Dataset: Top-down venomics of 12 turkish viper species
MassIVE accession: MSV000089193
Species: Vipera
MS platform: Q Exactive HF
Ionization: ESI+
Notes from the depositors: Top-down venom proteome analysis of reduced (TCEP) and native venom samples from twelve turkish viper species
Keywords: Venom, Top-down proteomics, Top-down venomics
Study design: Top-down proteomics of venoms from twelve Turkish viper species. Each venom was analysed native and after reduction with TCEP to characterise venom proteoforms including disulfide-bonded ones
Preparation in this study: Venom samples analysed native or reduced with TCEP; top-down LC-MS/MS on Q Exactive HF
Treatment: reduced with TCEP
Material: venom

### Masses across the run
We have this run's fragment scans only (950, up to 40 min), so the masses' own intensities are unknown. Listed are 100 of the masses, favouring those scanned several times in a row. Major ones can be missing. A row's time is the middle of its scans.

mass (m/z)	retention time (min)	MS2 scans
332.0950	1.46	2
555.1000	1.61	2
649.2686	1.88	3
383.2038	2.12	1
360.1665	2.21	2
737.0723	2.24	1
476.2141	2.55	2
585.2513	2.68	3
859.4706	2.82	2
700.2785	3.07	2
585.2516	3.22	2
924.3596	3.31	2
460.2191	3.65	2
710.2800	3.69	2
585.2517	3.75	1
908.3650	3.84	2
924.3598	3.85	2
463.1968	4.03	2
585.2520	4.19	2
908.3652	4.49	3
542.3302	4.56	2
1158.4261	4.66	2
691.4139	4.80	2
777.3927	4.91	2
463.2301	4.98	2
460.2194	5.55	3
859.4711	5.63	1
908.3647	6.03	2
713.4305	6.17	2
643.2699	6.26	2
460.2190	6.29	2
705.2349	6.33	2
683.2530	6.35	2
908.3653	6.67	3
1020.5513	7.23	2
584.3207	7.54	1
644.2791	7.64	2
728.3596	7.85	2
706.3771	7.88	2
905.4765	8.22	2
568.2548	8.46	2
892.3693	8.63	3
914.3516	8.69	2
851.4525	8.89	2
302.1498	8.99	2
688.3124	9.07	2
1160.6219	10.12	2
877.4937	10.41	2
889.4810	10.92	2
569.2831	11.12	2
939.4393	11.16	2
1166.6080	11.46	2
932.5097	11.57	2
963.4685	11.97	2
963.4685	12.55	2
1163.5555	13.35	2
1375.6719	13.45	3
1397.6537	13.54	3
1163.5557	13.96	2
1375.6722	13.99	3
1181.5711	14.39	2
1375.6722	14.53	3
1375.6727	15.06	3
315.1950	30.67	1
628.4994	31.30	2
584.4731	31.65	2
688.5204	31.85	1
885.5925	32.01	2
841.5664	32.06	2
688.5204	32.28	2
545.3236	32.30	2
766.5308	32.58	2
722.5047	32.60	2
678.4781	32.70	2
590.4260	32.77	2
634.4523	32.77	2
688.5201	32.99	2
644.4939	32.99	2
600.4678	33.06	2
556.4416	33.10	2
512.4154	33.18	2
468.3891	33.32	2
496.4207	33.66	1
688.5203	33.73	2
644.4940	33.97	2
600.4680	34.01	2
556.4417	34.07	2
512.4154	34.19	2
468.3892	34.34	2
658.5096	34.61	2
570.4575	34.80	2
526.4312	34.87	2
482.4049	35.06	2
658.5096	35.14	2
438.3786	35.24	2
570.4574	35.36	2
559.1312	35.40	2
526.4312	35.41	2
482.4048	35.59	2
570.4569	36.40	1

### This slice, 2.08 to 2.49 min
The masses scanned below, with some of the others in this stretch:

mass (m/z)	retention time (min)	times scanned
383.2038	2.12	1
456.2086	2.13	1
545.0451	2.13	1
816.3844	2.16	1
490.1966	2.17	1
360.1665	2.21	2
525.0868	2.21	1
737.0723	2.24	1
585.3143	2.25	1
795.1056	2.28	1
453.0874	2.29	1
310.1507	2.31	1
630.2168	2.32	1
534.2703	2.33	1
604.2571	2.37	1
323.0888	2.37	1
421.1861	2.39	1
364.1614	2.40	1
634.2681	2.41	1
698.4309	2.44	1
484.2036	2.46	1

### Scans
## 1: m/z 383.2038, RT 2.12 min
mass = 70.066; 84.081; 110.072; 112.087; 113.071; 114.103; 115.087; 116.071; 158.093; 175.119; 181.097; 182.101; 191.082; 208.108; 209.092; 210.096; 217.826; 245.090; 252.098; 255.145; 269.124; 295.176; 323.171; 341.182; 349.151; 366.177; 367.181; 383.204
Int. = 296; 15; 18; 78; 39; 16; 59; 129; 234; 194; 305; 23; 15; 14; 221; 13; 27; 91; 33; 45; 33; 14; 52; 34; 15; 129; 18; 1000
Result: Level 3: related to the [M+H]+ ion of Pyroglutamylisoleucylarginine, CCC(C)C(NC(=O)C1CCC(=O)N1)C(=O)NC(CCCN=C(N)N)C(=O)O, with -CH4 (-16.0313 Da). Formula C16H26N6O5, [M+H]+. The scaffold is a hypothesis.

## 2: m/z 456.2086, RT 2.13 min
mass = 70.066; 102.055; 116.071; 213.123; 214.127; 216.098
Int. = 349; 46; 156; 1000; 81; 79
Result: The ion is C19H30N5O8+.

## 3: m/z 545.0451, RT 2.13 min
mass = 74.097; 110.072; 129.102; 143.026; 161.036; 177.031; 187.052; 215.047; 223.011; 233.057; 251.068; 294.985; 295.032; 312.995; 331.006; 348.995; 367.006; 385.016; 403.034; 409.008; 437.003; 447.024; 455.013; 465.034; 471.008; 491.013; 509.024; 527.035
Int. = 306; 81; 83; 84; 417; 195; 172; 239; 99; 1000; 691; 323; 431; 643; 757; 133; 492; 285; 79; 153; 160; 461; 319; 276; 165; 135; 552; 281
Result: Precursor loses H2O to 527.035, 2 H2O to 509.024, 3 H2O to 491.013. Low-mass fragments fit 129.102 C6H13N2O+, 110.072 C5H8N3+, 74.097 C4H12N+. Formula: undetermined. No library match.

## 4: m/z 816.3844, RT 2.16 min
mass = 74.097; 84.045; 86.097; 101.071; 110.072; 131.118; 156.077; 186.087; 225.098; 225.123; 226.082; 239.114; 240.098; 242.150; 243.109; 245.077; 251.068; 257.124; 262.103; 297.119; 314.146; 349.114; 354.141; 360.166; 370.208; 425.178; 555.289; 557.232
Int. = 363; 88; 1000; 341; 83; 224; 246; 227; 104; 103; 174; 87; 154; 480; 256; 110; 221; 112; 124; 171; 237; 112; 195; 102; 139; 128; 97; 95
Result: Low-mass fragments fit 156.077 C6H10N3O2+, 101.071 C4H9N2O+, 86.097 C5H12N+, 84.045 C4H6NO+, 74.097 C4H12N+. Formula: undetermined. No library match.

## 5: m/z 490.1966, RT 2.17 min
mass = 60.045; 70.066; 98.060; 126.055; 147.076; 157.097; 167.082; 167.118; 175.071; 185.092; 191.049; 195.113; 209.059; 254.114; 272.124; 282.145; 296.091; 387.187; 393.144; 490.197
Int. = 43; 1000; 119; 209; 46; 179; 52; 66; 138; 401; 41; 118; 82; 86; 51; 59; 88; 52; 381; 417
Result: Low-mass fragments fit 126.055 C6H8NO2+, 98.060 C5H8NO+, 70.066 C4H8N+. Formula: undetermined. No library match.

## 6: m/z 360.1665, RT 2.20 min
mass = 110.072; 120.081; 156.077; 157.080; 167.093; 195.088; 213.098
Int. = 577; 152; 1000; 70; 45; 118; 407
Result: [M+H]+ of C17H21N5O4; a weak lead is NC(Cc1ccccc1)C(=O)NCC(=O)NC(Cc1cnc[nH]1)C(=O)O or something close to it.

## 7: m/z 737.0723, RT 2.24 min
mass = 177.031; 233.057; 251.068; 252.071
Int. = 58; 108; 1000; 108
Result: Formula candidates: C28H27NaO20P+ 0.32; C23H31O23P2+ 0.27. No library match.

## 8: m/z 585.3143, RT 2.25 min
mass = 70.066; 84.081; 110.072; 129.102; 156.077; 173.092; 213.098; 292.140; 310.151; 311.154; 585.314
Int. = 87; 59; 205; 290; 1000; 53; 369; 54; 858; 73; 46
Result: Ion C28H41N8O6+, likely [M+H]+ of C28H40N8O6; structure open.
Structure candidates for C28H40N8O6 [M+H]+, most likely first: 18% NCCCCC(NC(=O)C(N)Cc1ccccc1)C(=O)N1CCCC1C(=O)NCC(=O)NC(Cc1cnc[nH]1)C(=O)O (in silico) | 82% none of these

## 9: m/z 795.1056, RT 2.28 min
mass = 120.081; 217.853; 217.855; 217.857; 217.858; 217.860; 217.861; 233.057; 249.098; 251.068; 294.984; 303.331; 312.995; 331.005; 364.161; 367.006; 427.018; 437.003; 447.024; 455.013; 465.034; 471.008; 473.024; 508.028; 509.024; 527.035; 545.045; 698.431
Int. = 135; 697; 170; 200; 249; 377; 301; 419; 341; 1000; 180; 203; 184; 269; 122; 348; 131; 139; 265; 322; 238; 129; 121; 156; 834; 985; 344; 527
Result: Low-mass fragments fit 120.081 C8H10N+. Formula: undetermined. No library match.

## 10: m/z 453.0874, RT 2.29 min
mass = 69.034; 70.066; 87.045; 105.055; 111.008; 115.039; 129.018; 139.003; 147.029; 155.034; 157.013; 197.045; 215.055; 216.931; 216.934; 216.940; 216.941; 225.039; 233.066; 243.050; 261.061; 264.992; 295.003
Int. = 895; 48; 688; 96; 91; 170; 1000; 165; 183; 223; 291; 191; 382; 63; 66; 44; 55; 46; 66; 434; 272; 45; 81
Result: Assigned ions: 129.018 C5H5O4+, 69.034 C4H5O+. Ion C16H21O15+, likely [M+H]+ of C16H20O15; structure open.

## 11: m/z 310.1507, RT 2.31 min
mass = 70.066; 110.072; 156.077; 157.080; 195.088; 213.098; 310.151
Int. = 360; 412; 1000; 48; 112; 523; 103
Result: [M+H]+ of C13H19N5O4; a weak lead is O=C(CNC(=O)C1CCCN1)NC(Cc1cnc[nH]1)C(=O)O or something close to it. Class: Polypeptides.
Structure candidates for C13H19N5O4 [M+H]+, most likely first: 39% O=C(CNC(=O)C1CCCN1)NC(Cc1cnc[nH]1)C(=O)O | 61% none of these

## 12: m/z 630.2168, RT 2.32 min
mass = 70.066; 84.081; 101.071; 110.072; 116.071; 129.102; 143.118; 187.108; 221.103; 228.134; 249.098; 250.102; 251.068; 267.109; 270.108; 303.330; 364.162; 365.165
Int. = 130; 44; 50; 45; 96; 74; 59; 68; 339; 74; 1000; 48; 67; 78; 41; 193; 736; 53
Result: Low-mass fragments fit 129.102 C6H13N2O+, 116.071 C5H10NO2+, 70.066 C4H8N+. Formula: undetermined. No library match.

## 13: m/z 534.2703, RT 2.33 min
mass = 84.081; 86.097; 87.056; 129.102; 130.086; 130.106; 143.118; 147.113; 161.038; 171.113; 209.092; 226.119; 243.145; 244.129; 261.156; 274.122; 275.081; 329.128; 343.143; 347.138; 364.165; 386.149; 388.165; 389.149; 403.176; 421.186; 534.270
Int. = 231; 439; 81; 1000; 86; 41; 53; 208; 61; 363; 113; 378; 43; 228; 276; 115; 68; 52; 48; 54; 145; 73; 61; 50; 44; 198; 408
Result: Low-mass fragments fit 147.113 C6H15N2O2+, 87.056 C3H7N2O+, 86.097 C5H12N+, 84.081 C5H10N+. Formula: undetermined. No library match.

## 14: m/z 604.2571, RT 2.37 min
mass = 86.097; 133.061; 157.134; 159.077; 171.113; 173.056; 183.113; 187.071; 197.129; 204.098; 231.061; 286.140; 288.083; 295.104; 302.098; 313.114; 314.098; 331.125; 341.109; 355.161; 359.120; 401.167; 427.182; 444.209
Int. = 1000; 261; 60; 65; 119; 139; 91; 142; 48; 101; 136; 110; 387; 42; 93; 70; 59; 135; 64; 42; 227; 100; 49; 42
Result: Low-mass fragments fit 173.056 C6H9N2O4+, 159.077 C6H11N2O3+, 86.097 C5H12N+. Formula: undetermined. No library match.

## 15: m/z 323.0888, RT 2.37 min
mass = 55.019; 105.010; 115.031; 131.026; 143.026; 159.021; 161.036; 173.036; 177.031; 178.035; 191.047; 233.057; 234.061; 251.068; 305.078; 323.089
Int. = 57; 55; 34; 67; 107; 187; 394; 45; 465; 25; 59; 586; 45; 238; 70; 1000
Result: Likely metal adduct ion.

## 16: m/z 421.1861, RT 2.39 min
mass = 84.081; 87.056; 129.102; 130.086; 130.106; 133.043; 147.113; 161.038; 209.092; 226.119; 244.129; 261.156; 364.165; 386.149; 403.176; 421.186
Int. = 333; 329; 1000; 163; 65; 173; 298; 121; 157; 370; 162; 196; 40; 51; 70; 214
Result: Low-mass fragments fit 147.113 C6H15N2O2+, 129.102 C6H13N2O+, 87.056 C3H7N2O+, 84.081 C5H10N+. Formula candidates: C15H29N6O6S+ 0.08. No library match.

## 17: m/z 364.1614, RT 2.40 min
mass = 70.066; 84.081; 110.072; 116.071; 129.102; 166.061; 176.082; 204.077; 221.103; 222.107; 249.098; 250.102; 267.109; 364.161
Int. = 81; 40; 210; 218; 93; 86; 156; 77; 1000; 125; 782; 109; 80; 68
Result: Characteristic ions: 110.072 histidine immonium. Putatively Pglu-his-pro (C16H21N5O5, [M+H]+): [nH]1cncc1CC(NC(=O)C1CCC(=O)N1)C(=O)N1CCCC1C(=O)O Regioisomers cannot be ruled out by MS2.

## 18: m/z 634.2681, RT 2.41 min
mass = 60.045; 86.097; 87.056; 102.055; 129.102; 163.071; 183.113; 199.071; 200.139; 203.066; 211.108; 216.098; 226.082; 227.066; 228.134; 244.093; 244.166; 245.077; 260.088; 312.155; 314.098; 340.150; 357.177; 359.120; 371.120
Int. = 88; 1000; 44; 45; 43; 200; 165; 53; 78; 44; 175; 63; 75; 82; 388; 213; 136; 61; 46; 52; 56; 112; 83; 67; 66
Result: Low-mass fragments fit 86.097 C5H12N+, 60.045 C2H6NO+. Formula: undetermined. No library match.

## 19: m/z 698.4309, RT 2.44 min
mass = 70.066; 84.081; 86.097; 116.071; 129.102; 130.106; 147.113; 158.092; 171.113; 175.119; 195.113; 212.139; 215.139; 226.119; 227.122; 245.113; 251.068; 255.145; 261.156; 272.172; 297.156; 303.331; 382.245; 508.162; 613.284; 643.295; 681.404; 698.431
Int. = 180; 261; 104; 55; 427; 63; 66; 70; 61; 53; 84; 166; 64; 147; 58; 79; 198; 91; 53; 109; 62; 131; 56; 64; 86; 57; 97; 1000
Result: Precursor loses NH3 to 681.404. Low-mass fragments fit 158.092 C6H12N3O2+, 129.102 C6H13N2O+, 86.097 C5H12N+, 84.081 C5H10N+, 70.066 C4H8N+. Formula candidates: C38H60N5O5S+ 0.18. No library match.

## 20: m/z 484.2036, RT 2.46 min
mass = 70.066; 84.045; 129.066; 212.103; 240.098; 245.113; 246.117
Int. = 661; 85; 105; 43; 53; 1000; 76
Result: Fragment formulas: 245.113 C10H17N2O5+, 70.066 C4H8N+. The ion is C20H30N5O9+. Class: Polypeptides.

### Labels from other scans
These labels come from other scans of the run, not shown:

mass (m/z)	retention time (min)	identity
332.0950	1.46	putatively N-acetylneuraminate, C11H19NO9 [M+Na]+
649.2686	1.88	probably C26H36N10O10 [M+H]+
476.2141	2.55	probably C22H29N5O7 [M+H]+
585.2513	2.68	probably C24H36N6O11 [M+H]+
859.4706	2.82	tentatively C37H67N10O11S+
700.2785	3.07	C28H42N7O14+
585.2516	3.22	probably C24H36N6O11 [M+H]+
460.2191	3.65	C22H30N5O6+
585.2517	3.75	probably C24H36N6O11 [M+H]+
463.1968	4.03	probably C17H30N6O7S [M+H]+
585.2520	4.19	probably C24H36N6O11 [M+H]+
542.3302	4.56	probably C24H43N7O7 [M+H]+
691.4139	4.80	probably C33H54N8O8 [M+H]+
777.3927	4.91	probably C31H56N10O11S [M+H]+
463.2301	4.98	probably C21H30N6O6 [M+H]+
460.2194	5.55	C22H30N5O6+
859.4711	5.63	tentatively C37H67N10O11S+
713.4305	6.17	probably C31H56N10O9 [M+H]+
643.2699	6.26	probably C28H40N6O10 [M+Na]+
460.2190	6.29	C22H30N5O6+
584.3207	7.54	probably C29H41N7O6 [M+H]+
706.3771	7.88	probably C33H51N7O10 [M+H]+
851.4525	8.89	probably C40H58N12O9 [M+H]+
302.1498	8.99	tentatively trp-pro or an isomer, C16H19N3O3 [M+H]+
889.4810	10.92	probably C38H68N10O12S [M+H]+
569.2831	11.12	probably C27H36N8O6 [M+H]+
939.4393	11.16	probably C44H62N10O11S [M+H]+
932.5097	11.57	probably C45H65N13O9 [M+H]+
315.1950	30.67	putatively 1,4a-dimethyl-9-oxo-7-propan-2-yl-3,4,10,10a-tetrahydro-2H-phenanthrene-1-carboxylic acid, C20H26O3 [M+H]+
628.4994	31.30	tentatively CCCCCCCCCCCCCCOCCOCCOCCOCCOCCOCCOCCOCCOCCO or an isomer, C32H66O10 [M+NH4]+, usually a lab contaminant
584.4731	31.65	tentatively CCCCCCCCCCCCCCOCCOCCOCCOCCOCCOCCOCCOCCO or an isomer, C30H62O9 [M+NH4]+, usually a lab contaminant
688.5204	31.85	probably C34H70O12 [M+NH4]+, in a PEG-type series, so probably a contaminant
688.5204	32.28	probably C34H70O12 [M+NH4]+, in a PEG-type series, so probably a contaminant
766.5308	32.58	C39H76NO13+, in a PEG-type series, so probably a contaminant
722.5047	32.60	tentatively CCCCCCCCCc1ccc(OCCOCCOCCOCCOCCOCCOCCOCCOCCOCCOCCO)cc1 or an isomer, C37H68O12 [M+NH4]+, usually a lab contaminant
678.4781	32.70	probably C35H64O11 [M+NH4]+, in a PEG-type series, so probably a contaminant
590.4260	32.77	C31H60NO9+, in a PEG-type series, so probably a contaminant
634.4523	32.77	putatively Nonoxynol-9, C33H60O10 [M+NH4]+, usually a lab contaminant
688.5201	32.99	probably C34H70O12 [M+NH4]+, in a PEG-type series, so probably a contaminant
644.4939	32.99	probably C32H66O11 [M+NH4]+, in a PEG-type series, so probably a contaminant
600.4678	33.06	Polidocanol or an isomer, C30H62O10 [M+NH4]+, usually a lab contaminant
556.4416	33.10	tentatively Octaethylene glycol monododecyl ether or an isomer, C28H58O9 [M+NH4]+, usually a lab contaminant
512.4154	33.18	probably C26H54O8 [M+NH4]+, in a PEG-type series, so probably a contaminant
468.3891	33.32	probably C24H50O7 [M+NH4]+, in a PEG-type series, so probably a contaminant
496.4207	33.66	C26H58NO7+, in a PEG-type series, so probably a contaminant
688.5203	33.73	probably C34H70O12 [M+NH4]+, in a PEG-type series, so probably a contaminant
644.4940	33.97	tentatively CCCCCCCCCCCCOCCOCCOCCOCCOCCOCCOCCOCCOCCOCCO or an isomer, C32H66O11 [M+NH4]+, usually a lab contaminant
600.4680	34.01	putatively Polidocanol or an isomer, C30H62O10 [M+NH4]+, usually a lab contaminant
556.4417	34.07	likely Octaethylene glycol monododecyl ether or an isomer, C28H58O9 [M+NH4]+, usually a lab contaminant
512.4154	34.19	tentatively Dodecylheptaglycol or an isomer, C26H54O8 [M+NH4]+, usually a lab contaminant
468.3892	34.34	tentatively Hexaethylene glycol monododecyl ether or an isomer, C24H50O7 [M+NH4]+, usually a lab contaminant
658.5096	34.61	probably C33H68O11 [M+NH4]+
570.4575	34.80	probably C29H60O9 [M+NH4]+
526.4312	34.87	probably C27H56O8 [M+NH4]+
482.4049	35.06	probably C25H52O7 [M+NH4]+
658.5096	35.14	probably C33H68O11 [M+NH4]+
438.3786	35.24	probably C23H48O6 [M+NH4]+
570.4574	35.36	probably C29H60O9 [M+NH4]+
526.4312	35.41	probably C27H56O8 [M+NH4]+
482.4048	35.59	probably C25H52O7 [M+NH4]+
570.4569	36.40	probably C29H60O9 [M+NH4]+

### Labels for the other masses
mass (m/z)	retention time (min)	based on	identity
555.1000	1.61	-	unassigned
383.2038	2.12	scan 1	probably C16H26N6O5 [M+H]+
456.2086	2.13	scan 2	C19H30N5O8+
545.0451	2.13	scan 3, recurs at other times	unassigned (perhaps background, or a peak's tail)
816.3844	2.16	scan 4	unassigned
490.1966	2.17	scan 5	unassigned
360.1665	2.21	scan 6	tentatively NC(Cc1ccccc1)C(=O)NCC(=O)NC(Cc1cnc[nH]1)C(=O)O or an isomer, C17H21N5O4 [M+H]+
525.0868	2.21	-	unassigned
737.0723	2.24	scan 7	unassigned
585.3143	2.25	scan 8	probably C28H40N8O6 [M+H]+
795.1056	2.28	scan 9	unassigned
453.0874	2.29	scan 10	probably C16H20O15 [M+H]+
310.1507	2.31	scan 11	tentatively O=C(CNC(=O)C1CCCN1)NC(Cc1cnc[nH]1)C(=O)O or an isomer, C13H19N5O4 [M+H]+
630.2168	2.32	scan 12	unassigned
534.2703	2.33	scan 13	unassigned
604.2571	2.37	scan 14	unassigned
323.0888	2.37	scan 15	probably a metal adduct ion
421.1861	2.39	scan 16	unassigned
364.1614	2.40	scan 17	putatively Pglu-his-pro, C16H21N5O5 [M+H]+
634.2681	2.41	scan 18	unassigned
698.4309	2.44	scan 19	unassigned
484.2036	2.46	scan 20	C20H30N5O9+
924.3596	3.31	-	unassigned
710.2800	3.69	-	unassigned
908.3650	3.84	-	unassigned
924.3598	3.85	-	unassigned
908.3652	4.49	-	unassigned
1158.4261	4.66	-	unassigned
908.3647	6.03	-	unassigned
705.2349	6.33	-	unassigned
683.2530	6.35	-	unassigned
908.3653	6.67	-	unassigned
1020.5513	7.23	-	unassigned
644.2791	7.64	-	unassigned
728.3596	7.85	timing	probably [M+Na]+ of the molecule that gives 706.3771 (C33H51N7O10)
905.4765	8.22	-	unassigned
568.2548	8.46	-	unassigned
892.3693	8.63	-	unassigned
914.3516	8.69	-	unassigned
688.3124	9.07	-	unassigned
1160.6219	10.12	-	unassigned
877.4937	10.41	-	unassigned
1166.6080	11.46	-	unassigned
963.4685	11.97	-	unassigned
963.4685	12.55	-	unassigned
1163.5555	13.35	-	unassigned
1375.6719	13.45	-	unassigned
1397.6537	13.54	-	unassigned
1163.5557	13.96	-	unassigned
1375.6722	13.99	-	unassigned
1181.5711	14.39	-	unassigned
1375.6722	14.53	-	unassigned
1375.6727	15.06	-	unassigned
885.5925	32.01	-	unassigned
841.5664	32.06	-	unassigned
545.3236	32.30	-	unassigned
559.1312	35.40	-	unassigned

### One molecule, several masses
- At 7.88 min, 2 masses probably come from one molecule, C33H51N7O10: 706.3771 [M+H]+ and 728.3596 [M+Na]+.